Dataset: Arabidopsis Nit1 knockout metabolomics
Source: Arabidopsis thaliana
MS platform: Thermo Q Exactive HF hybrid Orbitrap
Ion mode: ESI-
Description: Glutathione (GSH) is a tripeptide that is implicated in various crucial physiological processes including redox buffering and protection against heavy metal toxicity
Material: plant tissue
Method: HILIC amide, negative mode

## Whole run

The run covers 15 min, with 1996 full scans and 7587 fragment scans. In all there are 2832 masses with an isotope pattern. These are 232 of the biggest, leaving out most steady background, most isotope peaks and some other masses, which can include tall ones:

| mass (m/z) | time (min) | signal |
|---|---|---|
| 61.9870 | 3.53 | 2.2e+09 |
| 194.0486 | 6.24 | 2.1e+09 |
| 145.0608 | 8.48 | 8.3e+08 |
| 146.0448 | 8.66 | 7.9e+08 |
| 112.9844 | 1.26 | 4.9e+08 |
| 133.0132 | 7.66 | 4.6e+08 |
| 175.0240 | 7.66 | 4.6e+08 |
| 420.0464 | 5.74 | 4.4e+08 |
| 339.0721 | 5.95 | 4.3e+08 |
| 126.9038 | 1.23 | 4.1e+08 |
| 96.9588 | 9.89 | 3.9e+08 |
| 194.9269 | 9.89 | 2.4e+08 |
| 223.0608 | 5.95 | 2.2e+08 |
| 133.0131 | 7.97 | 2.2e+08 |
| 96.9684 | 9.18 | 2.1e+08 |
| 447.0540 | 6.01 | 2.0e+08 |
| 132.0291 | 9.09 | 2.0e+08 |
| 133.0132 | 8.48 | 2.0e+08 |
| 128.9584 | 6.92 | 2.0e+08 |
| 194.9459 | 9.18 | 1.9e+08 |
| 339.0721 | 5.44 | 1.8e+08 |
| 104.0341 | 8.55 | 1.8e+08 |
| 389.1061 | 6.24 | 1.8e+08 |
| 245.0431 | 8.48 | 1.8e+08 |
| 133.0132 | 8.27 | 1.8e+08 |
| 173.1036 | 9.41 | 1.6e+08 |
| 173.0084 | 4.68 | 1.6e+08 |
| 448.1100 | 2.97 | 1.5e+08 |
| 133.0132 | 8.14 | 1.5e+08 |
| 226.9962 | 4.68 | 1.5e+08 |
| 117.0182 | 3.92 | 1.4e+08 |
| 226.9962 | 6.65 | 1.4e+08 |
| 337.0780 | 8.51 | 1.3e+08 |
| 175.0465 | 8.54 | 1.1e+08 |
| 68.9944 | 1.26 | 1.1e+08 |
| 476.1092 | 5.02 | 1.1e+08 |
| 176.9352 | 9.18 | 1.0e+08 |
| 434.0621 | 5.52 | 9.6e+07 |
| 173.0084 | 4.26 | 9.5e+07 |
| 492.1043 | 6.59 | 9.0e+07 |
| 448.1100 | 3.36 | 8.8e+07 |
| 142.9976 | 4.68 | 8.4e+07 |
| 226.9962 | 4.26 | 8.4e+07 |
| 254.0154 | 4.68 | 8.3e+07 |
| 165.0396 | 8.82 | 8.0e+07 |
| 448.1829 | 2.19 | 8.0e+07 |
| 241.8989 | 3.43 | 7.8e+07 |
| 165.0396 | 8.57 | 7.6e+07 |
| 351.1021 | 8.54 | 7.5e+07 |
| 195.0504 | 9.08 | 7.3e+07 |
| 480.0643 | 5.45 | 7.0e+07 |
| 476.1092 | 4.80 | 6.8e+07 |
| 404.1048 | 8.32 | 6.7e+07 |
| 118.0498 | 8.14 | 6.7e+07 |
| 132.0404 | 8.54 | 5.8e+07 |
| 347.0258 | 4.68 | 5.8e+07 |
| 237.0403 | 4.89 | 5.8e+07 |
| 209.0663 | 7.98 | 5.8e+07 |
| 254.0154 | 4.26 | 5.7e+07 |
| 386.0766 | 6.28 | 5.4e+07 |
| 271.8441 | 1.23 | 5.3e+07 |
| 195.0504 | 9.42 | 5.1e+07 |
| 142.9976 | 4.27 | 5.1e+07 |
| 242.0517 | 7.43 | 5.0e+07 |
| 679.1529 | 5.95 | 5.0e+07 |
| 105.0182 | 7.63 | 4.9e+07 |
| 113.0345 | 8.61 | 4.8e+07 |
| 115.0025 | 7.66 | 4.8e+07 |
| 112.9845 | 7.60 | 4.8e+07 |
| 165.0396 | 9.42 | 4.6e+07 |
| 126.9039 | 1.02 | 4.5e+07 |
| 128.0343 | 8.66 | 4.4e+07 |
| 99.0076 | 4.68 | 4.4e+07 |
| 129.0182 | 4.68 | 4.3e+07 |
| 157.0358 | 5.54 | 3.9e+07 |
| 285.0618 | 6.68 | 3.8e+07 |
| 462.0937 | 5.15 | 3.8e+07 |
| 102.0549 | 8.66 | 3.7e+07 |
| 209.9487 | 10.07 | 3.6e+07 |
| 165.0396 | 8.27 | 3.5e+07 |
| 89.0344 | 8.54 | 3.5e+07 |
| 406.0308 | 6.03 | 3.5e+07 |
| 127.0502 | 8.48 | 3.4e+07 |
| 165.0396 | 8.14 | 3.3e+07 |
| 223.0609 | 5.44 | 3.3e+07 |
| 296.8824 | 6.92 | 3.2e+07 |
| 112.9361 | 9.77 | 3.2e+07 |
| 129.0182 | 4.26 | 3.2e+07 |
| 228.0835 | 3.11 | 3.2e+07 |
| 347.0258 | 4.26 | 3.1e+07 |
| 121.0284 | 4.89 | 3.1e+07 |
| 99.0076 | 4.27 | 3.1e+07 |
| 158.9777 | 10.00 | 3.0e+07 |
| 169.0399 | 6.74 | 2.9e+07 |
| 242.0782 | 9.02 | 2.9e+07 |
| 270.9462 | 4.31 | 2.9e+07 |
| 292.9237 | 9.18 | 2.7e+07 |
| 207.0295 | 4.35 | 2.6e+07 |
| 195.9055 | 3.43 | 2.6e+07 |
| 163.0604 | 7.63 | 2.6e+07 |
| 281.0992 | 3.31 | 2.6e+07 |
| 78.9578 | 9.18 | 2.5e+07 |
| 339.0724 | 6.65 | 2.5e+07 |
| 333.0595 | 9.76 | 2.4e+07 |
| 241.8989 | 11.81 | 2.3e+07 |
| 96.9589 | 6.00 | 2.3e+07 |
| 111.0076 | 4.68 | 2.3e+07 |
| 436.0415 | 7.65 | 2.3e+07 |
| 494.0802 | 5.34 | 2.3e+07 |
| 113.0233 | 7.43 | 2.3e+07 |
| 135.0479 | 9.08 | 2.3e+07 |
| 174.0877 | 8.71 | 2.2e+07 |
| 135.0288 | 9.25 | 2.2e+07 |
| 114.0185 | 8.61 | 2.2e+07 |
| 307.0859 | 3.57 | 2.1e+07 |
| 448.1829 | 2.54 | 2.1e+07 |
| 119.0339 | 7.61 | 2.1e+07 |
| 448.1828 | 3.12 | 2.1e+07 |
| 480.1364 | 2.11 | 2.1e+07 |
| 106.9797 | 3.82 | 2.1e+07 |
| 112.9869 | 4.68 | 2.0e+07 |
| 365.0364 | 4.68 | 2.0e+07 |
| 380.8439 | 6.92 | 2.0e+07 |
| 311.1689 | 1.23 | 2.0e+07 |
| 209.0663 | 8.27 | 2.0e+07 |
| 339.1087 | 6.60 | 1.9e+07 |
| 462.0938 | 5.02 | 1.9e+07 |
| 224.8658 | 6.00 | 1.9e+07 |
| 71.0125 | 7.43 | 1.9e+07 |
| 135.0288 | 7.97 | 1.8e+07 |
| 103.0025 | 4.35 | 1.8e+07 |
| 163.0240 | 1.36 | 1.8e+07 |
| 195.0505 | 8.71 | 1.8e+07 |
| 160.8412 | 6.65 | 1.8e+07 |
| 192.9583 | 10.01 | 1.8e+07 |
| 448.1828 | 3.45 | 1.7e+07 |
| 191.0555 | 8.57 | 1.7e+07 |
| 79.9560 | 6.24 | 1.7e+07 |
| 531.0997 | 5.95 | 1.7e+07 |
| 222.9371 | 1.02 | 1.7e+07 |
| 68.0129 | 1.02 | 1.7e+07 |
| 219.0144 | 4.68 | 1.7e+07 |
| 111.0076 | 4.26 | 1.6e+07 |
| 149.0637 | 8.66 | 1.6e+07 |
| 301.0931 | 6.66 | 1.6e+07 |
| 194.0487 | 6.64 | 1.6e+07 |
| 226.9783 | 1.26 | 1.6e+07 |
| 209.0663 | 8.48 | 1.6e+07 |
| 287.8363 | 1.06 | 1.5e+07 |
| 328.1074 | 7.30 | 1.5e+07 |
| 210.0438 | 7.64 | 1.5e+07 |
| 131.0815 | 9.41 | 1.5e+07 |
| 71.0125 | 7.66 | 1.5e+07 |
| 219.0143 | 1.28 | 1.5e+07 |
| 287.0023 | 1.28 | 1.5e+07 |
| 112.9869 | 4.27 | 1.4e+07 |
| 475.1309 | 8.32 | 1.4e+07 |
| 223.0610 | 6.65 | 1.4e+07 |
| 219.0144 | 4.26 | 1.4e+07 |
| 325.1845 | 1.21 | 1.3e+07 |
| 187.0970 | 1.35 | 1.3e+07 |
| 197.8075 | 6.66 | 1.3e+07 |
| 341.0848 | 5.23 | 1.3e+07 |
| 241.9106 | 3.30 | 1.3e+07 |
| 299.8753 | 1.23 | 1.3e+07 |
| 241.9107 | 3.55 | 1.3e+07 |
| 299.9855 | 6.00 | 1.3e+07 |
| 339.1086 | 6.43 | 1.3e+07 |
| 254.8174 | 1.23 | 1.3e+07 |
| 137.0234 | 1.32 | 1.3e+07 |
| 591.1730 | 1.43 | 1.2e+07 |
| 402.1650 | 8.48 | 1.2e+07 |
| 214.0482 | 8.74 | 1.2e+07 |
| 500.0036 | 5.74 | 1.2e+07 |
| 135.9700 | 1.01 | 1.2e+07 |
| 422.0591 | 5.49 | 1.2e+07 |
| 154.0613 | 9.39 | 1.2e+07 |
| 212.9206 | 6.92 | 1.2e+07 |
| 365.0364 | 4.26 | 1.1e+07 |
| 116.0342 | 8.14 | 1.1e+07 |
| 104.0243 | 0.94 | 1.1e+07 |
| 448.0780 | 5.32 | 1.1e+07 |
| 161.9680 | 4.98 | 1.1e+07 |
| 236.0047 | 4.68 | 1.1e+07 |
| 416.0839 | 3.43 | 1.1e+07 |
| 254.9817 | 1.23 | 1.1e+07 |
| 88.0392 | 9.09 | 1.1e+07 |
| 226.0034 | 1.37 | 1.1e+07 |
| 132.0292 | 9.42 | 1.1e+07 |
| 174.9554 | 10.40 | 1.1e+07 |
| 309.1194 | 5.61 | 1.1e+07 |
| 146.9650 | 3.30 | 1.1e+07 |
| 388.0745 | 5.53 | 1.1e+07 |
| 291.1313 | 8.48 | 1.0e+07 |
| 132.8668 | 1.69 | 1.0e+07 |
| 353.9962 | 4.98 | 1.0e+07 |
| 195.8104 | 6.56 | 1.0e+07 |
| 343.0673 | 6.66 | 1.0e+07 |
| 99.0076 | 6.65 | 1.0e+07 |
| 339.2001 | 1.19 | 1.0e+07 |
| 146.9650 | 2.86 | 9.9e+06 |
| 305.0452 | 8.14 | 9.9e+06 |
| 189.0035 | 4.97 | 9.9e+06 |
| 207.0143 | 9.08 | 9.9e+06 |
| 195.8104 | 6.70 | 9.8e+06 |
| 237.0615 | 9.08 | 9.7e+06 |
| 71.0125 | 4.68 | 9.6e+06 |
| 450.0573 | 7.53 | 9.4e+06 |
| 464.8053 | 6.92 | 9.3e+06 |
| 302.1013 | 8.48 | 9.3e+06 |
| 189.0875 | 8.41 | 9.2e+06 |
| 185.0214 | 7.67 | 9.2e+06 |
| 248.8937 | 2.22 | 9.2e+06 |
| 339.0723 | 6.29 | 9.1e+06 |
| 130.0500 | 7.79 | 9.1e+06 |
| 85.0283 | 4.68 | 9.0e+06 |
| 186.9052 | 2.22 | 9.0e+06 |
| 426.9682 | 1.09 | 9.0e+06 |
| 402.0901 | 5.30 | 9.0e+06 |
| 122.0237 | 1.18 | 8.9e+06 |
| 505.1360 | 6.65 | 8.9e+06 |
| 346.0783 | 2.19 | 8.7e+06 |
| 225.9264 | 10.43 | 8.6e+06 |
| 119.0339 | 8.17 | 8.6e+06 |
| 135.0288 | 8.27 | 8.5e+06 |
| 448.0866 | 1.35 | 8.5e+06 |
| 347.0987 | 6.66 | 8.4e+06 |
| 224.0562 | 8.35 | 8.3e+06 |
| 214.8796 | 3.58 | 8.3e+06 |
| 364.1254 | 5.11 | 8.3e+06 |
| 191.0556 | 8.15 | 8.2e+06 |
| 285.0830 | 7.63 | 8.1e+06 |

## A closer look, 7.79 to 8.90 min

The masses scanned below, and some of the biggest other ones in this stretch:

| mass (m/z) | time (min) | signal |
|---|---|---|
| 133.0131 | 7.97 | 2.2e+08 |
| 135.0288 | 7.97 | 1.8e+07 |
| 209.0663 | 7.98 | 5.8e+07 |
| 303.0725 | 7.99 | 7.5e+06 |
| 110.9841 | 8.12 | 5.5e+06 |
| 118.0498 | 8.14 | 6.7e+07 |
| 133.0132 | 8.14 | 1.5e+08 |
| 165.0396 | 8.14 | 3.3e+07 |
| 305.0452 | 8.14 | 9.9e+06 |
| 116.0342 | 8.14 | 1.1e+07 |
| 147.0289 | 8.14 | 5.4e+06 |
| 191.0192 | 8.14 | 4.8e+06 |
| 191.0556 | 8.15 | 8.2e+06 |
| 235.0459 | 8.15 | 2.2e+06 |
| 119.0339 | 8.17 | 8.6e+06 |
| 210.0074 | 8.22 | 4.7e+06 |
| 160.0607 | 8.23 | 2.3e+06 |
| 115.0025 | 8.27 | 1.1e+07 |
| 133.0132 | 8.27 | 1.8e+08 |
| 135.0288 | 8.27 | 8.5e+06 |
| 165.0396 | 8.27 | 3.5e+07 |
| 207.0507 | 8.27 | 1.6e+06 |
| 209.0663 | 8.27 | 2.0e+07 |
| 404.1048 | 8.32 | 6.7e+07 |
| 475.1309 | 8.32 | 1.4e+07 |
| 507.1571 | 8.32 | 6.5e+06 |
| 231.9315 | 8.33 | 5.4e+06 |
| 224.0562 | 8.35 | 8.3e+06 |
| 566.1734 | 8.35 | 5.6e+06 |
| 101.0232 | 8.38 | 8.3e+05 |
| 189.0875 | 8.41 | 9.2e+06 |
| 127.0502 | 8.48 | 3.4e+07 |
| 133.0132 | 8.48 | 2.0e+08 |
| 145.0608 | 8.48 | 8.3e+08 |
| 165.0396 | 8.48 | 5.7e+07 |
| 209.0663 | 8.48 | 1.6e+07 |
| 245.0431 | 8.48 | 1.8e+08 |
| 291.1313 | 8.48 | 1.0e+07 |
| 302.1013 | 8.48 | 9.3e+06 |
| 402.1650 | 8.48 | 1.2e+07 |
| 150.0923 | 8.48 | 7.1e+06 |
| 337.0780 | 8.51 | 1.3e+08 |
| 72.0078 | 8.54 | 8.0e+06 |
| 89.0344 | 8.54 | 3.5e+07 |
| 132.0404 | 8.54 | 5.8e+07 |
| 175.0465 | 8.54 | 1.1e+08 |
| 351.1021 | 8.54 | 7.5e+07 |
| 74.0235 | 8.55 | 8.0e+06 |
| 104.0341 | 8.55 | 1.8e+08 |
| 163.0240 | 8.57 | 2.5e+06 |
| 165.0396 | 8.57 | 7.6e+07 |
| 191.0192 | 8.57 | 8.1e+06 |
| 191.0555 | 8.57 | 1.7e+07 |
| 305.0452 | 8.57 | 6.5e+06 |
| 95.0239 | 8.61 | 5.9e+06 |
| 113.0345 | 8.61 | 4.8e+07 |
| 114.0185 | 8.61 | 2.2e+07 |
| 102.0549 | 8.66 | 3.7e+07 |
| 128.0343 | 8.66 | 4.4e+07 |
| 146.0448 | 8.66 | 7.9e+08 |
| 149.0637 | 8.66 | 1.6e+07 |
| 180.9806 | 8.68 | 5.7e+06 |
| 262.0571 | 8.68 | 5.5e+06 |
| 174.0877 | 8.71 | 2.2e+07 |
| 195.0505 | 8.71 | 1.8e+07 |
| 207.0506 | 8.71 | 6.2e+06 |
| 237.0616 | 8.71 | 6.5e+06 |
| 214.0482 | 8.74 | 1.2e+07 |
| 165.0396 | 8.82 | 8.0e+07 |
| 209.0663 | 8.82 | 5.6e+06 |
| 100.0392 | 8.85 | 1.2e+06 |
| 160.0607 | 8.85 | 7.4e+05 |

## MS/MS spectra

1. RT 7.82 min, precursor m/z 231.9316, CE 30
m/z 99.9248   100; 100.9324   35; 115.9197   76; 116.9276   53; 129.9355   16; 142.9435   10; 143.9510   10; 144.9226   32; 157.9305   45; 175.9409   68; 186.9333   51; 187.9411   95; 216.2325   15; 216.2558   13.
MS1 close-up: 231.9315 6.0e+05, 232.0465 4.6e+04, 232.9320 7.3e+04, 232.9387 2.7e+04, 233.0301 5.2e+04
Reads as inorganic or metal-containing ion.

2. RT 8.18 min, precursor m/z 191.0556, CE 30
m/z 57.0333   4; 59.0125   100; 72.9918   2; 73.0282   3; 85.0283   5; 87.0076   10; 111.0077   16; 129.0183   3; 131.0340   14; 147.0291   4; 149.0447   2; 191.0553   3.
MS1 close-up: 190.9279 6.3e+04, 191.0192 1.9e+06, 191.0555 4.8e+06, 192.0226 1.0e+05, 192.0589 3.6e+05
Composition C7H11O6-; not identified further.
Peak formulas, by exact mass:
191.0553: precursor
147.0291: C5H7O5- (C2H4O lost)
131.0340: C5H7O4- (C2H4O2 lost)
111.0077: C5H3O3-
87.0076: C3H3O3-
85.0283: C4H5O2-
59.0125: C2H3O2-
57.0333: C3H5O-

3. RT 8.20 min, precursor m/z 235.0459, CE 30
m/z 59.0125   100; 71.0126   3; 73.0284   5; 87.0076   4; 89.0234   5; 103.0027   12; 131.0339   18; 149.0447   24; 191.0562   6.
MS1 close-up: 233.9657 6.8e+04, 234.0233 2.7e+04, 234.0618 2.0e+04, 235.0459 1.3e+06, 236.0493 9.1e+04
C8H11O8-; most likely C8H12O8 as [M-H]-. No structure assigned.
Peak formulas, by exact mass:
149.0447: C5H9O5- (C3H2O3 lost)
131.0339: C5H7O4-
103.0027: C3H3O4-
89.0234: C3H5O3-
87.0076: C3H3O3-
73.0284: C3H5O2-
59.0125: C2H3O2-

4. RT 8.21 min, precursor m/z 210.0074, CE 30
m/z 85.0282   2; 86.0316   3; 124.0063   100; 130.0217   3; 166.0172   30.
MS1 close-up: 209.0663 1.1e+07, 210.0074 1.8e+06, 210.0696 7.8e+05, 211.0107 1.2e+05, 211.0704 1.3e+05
C5H8NO6S-; most likely C5H9NO6S as [M-H]-. No structure assigned.
Structure candidates for C5H9NO6S [M-H]-, most likely first:
O=C(O)CC(=O)NCCS(=O)(=O)O (in silico) (0.23)
something else (0.77)
Peak formulas, by exact mass:
166.0172: C4H8NO4S- (CO2 lost)
124.0063: C2H6NO3S- (C3H2O3 lost)

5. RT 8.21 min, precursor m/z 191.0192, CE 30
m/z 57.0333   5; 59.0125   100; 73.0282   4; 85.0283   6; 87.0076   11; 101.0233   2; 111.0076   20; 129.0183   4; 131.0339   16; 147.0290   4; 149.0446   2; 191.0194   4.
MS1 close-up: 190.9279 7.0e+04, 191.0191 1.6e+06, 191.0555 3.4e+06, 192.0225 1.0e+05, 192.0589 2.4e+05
C6H7O7-; most likely C6H8O7 as [M-H]-. No structure assigned.
Structure candidates for C6H8O7 [M-H]-, most likely first:
Citric acid, O=C(O)CC(O)(CC(=O)O)C(=O)O (0.43)
Isocitric acid, O=C(O)CC(C(=O)O)C(O)C(=O)O (0.08)
2,3,4,5-tetrahydroxy-6-oxohex-2-enoic acid, O=CC(O)C(O)C(O)=C(O)C(=O)O (0.07)
something else (0.42)
Peak formulas, by exact mass:
191.0194: precursor
147.0290: C5H7O5- (CO2 lost)
111.0076: C5H3O3- (CH4O4 lost)
87.0076: C3H3O3-
85.0283: C4H5O2-
59.0125: C2H3O2-
57.0333: C3H5O-

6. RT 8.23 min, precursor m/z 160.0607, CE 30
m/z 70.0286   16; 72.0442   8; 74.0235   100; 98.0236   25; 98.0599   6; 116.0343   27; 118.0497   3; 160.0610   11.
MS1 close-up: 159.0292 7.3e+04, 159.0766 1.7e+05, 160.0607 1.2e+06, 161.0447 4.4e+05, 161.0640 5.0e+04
Level 2: C6H11NO4 | [M-H]- | CC(O)=NC(C(=O)O)C(C)O.
Peak formulas, by exact mass:
160.0610: precursor
118.0497: C4H8NO3- (C2H2O lost)
116.0343: C4H6NO3- (C2H4O lost)
98.0236: C4H4NO2- (C2H6O2 lost)
74.0235: C2H4NO2- glycinate
72.0442: C3H6NO- (C3H4O3 lost)
70.0286: C3H4NO- (C3H6O3 lost)

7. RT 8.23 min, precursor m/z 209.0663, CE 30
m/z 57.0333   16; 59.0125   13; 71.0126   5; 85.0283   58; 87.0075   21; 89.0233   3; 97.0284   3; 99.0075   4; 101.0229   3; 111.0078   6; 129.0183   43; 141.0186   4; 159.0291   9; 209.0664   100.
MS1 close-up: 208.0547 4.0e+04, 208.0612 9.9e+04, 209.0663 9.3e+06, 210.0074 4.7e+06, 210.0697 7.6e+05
C7H13O7-; most likely C7H14O7 as [M-H]-. No structure assigned.
Structure candidates for C7H14O7 [M-H]-, most likely first:
2,4,5,6-tetrahydroxy-3-methoxyhexanoic acid, COC(C(O)C(=O)O)C(O)C(O)CO (in silico) (0.12)
COC(CO)C(O)C(O)C(O)C(=O)O (in silico) (0.03)
something else (0.85)
Peak formulas, by exact mass:
209.0664: precursor
159.0291: C6H7O5-
141.0186: C6H5O4-
129.0183: C5H5O4-
111.0078: C5H3O3-
101.0229: C4H5O3-
99.0075: C4H3O3-
97.0284: C5H5O2-
89.0233: C3H5O3-
87.0075: C3H3O3-
85.0283: C4H5O2-
71.0126: C3H3O2-
59.0125: C2H3O2-
57.0333: C3H5O-

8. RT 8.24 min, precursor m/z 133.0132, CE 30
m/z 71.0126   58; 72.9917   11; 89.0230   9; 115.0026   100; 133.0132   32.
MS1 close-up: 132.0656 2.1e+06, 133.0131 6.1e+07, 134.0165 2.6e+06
Composition C4H5O5-; not identified further.
Peak formulas, by exact mass:
133.0132: precursor
115.0026: C4H3O4- (H2O lost)
89.0230: C3H5O3- (CO2 lost)
72.9917: C2HO3- (C2H4O2 lost)
71.0126: C3H3O2- (CH2O3 lost)

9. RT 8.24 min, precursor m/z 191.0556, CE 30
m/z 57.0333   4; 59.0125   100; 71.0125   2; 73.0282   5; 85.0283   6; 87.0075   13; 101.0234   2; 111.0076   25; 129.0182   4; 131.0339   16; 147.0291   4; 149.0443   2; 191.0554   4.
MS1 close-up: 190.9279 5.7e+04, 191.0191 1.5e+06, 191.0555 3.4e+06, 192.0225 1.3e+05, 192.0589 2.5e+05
Composition C7H11O6-; not identified further.
Peak formulas, by exact mass:
191.0554: precursor
131.0339: C5H7O4- (C2H4O2 lost)
111.0076: C5H3O3-
87.0075: C3H3O3-
85.0283: C4H5O2-
73.0282: C3H5O2-
59.0125: C2H3O2-
57.0333: C3H5O-

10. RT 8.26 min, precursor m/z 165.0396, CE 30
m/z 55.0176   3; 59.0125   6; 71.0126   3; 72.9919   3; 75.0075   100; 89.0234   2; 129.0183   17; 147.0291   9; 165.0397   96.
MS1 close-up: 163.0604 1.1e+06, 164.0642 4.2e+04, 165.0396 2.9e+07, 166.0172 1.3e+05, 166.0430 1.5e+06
Composition C5H9O6-; not identified further.
Peak formulas, by exact mass:
165.0397: precursor
147.0291: C5H7O5- (H2O lost)
129.0183: C5H5O4- (2 H2O lost)
75.0075: C2H3O3- (C3H6O3 lost)
59.0125: C2H3O2-

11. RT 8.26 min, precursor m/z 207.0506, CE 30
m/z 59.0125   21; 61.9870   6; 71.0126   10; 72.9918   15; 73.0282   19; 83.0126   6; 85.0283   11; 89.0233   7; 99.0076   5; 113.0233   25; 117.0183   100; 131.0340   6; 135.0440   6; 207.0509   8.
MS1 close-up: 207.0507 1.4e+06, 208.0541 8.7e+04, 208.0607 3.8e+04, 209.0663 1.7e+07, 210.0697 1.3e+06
Composition C7H11O7-; not identified further.
Peak formulas, by exact mass:
207.0509: precursor
131.0340: C5H7O4- (C2H4O3 lost)
117.0183: C4H5O4- (C3H6O3 lost)
113.0233: C5H5O3- (C2H6O4 lost)
99.0076: C4H3O3-
89.0233: C3H5O3-
85.0283: C4H5O2-
83.0126: C4H3O2-
73.0282: C3H5O2-
72.9918: C2HO3-
71.0126: C3H3O2-
59.0125: C2H3O2-

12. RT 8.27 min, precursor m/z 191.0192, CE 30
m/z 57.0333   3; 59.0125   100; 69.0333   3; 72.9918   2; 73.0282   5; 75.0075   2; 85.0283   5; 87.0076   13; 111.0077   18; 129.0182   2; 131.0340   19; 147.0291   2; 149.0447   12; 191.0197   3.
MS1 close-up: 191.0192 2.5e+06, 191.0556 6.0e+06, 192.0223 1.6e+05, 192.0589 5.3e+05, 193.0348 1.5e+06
C6H7O7-; most likely C6H8O7 as [M-H]-. No structure assigned.
Structure candidates for C6H8O7 [M-H]-, most likely first:
Citric acid, O=C(O)CC(O)(CC(=O)O)C(=O)O (0.43)
Isocitric acid, O=C(O)CC(C(=O)O)C(O)C(=O)O (0.08)
2,3,4,5-tetrahydroxy-6-oxohex-2-enoic acid, O=CC(O)C(O)C(O)=C(O)C(=O)O (0.07)
something else (0.42)
Peak formulas, by exact mass:
191.0197: precursor
111.0077: C5H3O3- (CH4O4 lost)
87.0076: C3H3O3-
85.0283: C4H5O2-
73.0282: C3H5O2-
59.0125: C2H3O2-

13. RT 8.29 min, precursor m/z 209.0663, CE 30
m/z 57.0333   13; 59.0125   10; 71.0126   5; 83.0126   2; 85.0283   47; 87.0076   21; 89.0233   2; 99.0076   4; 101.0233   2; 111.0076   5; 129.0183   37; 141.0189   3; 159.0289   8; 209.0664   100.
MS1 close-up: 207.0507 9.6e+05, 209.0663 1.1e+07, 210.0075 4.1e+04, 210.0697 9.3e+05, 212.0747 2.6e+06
C7H13O7-; most likely C7H14O7 as [M-H]-. No structure assigned.
Structure candidates for C7H14O7 [M-H]-, most likely first:
2,4,5,6-tetrahydroxy-3-methoxyhexanoic acid, COC(C(O)C(=O)O)C(O)C(O)CO (in silico) (0.12)
COC(CO)C(O)C(O)C(O)C(=O)O (in silico) (0.03)
something else (0.85)
Peak formulas, by exact mass:
209.0664: precursor
159.0289: C6H7O5-
141.0189: C6H5O4-
129.0183: C5H5O4-
111.0076: C5H3O3-
101.0233: C4H5O3-
99.0076: C4H3O3-
89.0233: C3H5O3-
87.0076: C3H3O3-
85.0283: C4H5O2-
83.0126: C4H3O2-
71.0126: C3H3O2-
59.0125: C2H3O2-
57.0333: C3H5O-

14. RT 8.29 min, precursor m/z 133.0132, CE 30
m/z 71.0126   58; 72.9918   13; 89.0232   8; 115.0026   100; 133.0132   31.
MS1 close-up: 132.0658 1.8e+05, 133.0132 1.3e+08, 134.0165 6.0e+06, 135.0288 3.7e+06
Composition C4H5O5-; not identified further.
Peak formulas, by exact mass:
133.0132: precursor
115.0026: C4H3O4- (H2O lost)
89.0232: C3H5O3- (CO2 lost)
72.9918: C2HO3- (C2H4O2 lost)
71.0126: C3H3O2- (CH2O3 lost)

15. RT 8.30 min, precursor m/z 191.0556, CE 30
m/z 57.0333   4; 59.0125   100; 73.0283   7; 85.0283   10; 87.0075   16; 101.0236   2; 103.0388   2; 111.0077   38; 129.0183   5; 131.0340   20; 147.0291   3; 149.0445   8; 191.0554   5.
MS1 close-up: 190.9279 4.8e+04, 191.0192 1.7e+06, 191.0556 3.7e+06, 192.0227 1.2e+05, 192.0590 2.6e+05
Composition C7H11O6-; not identified further.
Peak formulas, by exact mass:
191.0554: precursor
149.0445: C5H9O5- (C2H2O lost)
131.0340: C5H7O4- (C2H4O2 lost)
129.0183: C5H5O4- (C2H6O2 lost)
111.0077: C5H3O3-
87.0075: C3H3O3-
85.0283: C4H5O2-
73.0283: C3H5O2-
59.0125: C2H3O2-
57.0333: C3H5O-

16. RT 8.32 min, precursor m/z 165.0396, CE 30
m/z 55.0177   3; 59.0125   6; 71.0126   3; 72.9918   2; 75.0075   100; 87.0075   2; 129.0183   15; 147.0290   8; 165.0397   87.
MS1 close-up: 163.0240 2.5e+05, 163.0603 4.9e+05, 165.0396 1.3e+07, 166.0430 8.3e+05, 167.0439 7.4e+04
Composition C5H9O6-; not identified further. Likely class: Organooxygen compounds.
Peak formulas, by exact mass:
165.0397: precursor
147.0290: C5H7O5- (H2O lost)
129.0183: C5H5O4- (2 H2O lost)
75.0075: C2H3O3- (C3H6O3 lost)
59.0125: C2H3O2-

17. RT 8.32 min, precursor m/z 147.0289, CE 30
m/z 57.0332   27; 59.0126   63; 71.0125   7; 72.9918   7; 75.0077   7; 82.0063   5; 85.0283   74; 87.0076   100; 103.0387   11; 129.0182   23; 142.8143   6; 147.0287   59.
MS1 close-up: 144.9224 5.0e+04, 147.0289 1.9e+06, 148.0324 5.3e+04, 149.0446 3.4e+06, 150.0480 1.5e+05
Composition C5H7O5-; not identified further.
Peak formulas, by exact mass:
147.0287: precursor
129.0182: C5H5O4- (H2O lost)
103.0387: C4H7O3- (CO2 lost)
87.0076: C3H3O3- (C2H4O2 lost)
85.0283: C4H5O2- (CH2O3 lost)
75.0077: C2H3O3- (C3H4O2 lost)
72.9918: C2HO3- (C3H6O2 lost)
71.0125: C3H3O2- (C2H4O3 lost)
59.0126: C2H3O2- (C3H4O3 lost)
57.0332: C3H5O- (C2H2O4 lost)

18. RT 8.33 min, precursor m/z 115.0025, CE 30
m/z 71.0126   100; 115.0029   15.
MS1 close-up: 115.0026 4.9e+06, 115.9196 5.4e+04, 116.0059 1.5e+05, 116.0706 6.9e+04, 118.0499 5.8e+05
Composition C4H3O4-; not identified further.
Peak formulas, by exact mass:
115.0029: precursor
71.0126: C3H3O2- (CO2 lost)

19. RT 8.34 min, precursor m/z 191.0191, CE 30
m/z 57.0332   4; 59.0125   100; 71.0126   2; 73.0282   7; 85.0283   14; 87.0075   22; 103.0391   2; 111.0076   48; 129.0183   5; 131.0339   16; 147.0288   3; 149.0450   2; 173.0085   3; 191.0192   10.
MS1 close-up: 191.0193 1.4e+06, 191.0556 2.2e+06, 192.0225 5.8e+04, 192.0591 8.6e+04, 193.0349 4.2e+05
C6H7O7-; most likely C6H8O7 as [M-H]-. No structure assigned.
Structure candidates for C6H8O7 [M-H]-, most likely first:
Citric acid, O=C(O)CC(O)(CC(=O)O)C(=O)O (0.44)
Isocitric acid, O=C(O)CC(C(=O)O)C(O)C(=O)O (0.08)
2,3,4,5-tetrahydroxy-6-oxohex-2-enoic acid, O=CC(O)C(O)C(O)=C(O)C(=O)O (0.07)
something else (0.41)
Peak formulas, by exact mass:
191.0192: precursor
129.0183: C5H5O4- (CH2O3 lost)
111.0076: C5H3O3- (CH4O4 lost)
87.0075: C3H3O3-
85.0283: C4H5O2-
73.0282: C3H5O2-
59.0125: C2H3O2-
57.0332: C3H5O-

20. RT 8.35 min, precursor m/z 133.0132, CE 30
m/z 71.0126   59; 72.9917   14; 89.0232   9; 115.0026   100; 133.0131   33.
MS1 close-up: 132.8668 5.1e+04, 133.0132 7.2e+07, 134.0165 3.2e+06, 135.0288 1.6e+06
Composition C4H5O5-; not identified further.
Peak formulas, by exact mass:
133.0131: precursor
115.0026: C4H3O4- (H2O lost)
89.0232: C3H5O3- (CO2 lost)
72.9917: C2HO3- (C2H4O2 lost)
71.0126: C3H3O2- (CH2O3 lost)

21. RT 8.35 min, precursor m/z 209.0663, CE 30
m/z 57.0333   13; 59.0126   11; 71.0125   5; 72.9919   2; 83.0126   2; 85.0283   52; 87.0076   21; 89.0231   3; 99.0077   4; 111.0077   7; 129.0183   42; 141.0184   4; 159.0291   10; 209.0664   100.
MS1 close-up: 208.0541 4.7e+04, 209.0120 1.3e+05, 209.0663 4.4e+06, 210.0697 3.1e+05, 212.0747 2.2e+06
C7H13O7-; most likely C7H14O7 as [M-H]-. No structure assigned.
Structure candidates for C7H14O7 [M-H]-, most likely first:
2,4,5,6-tetrahydroxy-3-methoxyhexanoic acid, COC(C(O)C(=O)O)C(O)C(O)CO (in silico) (0.12)
COC(CO)C(O)C(O)C(O)C(=O)O (in silico) (0.03)
something else (0.85)
Peak formulas, by exact mass:
209.0664: precursor
159.0291: C6H7O5-
141.0184: C6H5O4-
129.0183: C5H5O4-
111.0077: C5H3O3-
99.0077: C4H3O3-
89.0231: C3H5O3-
87.0076: C3H3O3-
85.0283: C4H5O2-
83.0126: C4H3O2-
72.9919: C2HO3-
71.0125: C3H3O2-
59.0126: C2H3O2-
57.0333: C3H5O-

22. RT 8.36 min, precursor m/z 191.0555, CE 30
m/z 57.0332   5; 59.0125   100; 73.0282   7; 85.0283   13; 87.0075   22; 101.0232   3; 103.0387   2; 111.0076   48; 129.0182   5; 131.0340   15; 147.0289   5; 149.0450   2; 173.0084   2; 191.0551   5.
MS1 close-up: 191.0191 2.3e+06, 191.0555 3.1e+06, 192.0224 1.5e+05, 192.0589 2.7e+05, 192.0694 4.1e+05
Composition C7H11O6-; not identified further.
Peak formulas, by exact mass:
191.0551: precursor
147.0289: C5H7O5- (C2H4O lost)
131.0340: C5H7O4- (C2H4O2 lost)
129.0182: C5H5O4- (C2H6O2 lost)
111.0076: C5H3O3-
87.0075: C3H3O3-
85.0283: C4H5O2-
73.0282: C3H5O2-
59.0125: C2H3O2-
57.0332: C3H5O-

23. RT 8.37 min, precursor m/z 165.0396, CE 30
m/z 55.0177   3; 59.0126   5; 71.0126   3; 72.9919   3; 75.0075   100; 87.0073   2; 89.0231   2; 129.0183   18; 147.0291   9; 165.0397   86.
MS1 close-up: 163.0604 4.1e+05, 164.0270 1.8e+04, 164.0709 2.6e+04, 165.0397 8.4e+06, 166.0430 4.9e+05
Composition C5H9O6-; not identified further. Likely class: Organooxygen compounds.
Peak formulas, by exact mass:
165.0397: precursor
147.0291: C5H7O5- (H2O lost)
129.0183: C5H5O4- (2 H2O lost)
75.0075: C2H3O3- (C3H6O3 lost)
59.0126: C2H3O2-

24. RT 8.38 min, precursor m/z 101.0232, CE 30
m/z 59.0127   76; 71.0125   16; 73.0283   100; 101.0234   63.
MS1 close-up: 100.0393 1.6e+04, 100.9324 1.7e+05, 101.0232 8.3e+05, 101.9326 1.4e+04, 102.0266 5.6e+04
Composition C4H5O3-; not identified further.
Peak formulas, by exact mass:
101.0234: precursor
73.0283: C3H5O2- (CO lost)
71.0125: C3H3O2- (CH2O lost)
59.0127: C2H3O2- (C2H2O lost)

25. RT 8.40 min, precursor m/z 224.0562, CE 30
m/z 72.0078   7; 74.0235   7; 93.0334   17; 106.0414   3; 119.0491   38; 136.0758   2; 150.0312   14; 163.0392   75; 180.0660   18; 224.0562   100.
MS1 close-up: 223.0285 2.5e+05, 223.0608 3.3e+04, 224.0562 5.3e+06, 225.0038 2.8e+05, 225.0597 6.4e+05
Composition C10H10NO5-; not identified further.
Peak formulas, by exact mass:
224.0562: precursor
180.0660: C9H10NO3- (CO2 lost)
163.0392: C9H7O3- (CH3NO2 lost)
150.0312: C8H6O3-•
119.0491: C8H7O-
93.0334: C6H5O-
74.0235: C2H4NO2-
72.0078: C2H2NO2-

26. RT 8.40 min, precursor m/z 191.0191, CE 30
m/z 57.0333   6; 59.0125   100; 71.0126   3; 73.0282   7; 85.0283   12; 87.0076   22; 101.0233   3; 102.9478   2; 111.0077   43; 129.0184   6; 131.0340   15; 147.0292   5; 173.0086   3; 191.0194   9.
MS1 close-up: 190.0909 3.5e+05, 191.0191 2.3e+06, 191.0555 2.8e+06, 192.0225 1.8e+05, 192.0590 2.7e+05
C6H7O7-; most likely C6H8O7 as [M-H]-. No structure assigned.
Structure candidates for C6H8O7 [M-H]-, most likely first:
Citric acid, O=C(O)CC(O)(CC(=O)O)C(=O)O (0.44)
Isocitric acid, O=C(O)CC(C(=O)O)C(O)C(=O)O (0.08)
2,3,4,5-tetrahydroxy-6-oxohex-2-enoic acid, O=CC(O)C(O)C(O)=C(O)C(=O)O (0.07)
something else (0.41)
Peak formulas, by exact mass:
191.0194: precursor
147.0292: C5H7O5- (CO2 lost)
129.0184: C5H5O4- (CH2O3 lost)
111.0077: C5H3O3- (CH4O4 lost)
87.0076: C3H3O3-
85.0283: C4H5O2-
73.0282: C3H5O2-
59.0125: C2H3O2-
57.0333: C3H5O-

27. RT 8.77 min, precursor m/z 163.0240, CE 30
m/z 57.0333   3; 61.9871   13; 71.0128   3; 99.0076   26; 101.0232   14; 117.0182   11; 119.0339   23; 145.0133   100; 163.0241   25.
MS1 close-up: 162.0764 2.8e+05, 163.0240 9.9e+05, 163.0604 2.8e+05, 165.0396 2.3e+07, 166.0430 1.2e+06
Ion formula probably C5H7O6-. A better scan would help confirm this.
Peak formulas, by exact mass:
163.0241: precursor
145.0133: C5H5O5- (H2O lost)
119.0339: C4H7O4- (CO2 lost)
117.0182: C4H5O4- (CH2O2 lost)
101.0232: C4H5O3- (CH2O3 lost)
99.0076: C4H3O3- (CH2O2 + H2O lost)

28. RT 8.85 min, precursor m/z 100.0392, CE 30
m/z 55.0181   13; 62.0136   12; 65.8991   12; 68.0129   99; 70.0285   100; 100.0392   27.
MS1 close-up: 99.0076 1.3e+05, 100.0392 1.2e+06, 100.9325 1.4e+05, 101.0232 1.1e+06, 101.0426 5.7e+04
Losses from the precursor: CH2O to 70.0285, CH4O to 68.0129, CH3NO to 55.0181. Low-mass fragments fit 70.0285 C3H4NO-, 68.0129 C3H2NO-, 55.0181 C3H3O-.

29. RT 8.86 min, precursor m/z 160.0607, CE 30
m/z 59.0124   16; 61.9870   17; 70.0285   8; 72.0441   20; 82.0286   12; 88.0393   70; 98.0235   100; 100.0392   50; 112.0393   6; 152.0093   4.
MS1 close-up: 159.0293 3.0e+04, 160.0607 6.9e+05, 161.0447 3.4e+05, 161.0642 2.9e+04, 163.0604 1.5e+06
Ion formula probably C6H10NO4-.
Peak formulas, by exact mass:
112.0393: C5H6NO2- (CH4O2 lost)
100.0392: C4H6NO2- (C2H4O2 lost)
98.0235: C4H4NO2- (C2H6O2 lost)
88.0393: C3H6NO2- (C3H4O2 lost)
82.0286: C4H4NO- (C2H6O3 lost)
72.0441: C3H6NO- (C3H4O3 lost)
70.0285: C3H4NO- (C3H6O3 lost)
59.0124: C2H3O2-

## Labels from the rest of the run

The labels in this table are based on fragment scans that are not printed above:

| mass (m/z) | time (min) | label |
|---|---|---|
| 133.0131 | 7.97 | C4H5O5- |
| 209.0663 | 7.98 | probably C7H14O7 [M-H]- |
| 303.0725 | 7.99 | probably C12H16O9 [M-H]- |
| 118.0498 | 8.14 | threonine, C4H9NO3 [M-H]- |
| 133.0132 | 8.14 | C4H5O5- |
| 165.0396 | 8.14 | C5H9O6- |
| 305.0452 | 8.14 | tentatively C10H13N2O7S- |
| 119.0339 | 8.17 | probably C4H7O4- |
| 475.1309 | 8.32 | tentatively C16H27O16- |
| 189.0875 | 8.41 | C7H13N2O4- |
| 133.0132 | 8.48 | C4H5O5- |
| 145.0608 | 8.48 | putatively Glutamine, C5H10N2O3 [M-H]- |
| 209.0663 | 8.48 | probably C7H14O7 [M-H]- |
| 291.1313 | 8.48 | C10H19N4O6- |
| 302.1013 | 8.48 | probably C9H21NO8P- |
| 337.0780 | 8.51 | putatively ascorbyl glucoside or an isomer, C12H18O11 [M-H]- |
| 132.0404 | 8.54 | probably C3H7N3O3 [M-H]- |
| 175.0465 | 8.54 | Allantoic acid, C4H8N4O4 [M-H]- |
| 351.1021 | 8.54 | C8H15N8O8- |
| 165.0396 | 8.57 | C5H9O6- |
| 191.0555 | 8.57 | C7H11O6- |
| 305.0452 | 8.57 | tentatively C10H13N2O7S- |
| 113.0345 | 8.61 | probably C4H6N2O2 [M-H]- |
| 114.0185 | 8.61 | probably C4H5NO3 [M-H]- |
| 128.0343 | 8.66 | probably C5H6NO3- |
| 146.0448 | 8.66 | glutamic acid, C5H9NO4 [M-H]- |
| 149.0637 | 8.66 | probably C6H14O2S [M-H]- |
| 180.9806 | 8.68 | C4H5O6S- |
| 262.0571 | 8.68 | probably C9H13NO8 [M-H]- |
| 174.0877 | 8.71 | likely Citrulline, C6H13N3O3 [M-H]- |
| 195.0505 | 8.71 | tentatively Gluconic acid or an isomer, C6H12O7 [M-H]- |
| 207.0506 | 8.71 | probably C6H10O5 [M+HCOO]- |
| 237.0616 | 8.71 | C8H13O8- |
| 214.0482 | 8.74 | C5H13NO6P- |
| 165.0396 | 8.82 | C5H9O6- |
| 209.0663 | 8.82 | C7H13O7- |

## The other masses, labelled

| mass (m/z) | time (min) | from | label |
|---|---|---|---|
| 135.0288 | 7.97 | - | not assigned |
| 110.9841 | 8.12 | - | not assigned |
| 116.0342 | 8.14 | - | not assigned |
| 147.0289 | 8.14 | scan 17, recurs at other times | C5H7O5- (perhaps background, or a peak's tail) |
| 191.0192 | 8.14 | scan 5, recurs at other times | probably C6H8O7 [M-H]- (perhaps background, or a peak's tail) |
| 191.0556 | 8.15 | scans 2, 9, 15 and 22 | C7H11O6- |
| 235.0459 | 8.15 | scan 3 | probably C8H12O8 [M-H]- |
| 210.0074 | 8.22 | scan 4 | probably C5H9NO6S [M-H]- |
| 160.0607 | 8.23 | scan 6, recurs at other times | putatively CC(O)=NC(C(=O)O)C(C)O, C6H11NO4 [M-H]- (perhaps background, or a peak's tail) |
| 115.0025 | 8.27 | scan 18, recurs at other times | C4H3O4- (perhaps background, or a peak's tail) |
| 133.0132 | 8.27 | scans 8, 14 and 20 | C4H5O5- |
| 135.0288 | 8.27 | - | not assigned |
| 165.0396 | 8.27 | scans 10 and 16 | C5H9O6- |
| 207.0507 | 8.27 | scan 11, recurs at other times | C7H11O7- (perhaps background, or a peak's tail) |
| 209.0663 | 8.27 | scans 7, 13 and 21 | probably C7H14O7 [M-H]- |
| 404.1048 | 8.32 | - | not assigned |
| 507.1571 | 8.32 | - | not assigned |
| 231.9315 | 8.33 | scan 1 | probably an inorganic or metal-containing ion |
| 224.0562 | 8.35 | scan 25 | C10H10NO5- |
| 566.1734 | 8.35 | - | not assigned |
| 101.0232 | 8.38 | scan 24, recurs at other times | C4H5O3- (perhaps background, or a peak's tail) |
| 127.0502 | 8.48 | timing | probably [M-H-H2O]- of the molecule that gives 145.0608 (putatively Glutamine) |
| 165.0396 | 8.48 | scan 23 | C5H9O6- |
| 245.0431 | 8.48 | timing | probably [M+Cl]- of the molecule that gives 209.0663 (C7H14O7) |
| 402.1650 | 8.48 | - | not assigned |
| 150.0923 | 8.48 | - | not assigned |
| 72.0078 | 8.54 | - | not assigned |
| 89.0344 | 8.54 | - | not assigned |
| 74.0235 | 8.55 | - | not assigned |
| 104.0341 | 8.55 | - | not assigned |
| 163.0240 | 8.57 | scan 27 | tentatively C5H7O6- |
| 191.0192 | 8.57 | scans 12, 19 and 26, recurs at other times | probably C6H8O7 [M-H]- (perhaps background, or a peak's tail) |
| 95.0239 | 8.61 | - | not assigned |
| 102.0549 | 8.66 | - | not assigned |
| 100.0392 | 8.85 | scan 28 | not assigned |
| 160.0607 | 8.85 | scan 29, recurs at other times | tentatively C6H10NO4- (perhaps background, or a peak's tail) |

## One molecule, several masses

- At 8.48 min, 2 masses probably come from one molecule, putatively Glutamine (C5H10N2O3): 145.0608 [M-H]- and 127.0502 [M-H-H2O]-.
- At 8.48 min, 2 masses probably come from one molecule, C7H14O7: 209.0663 [M-H]- and 245.0431 [M+Cl]-.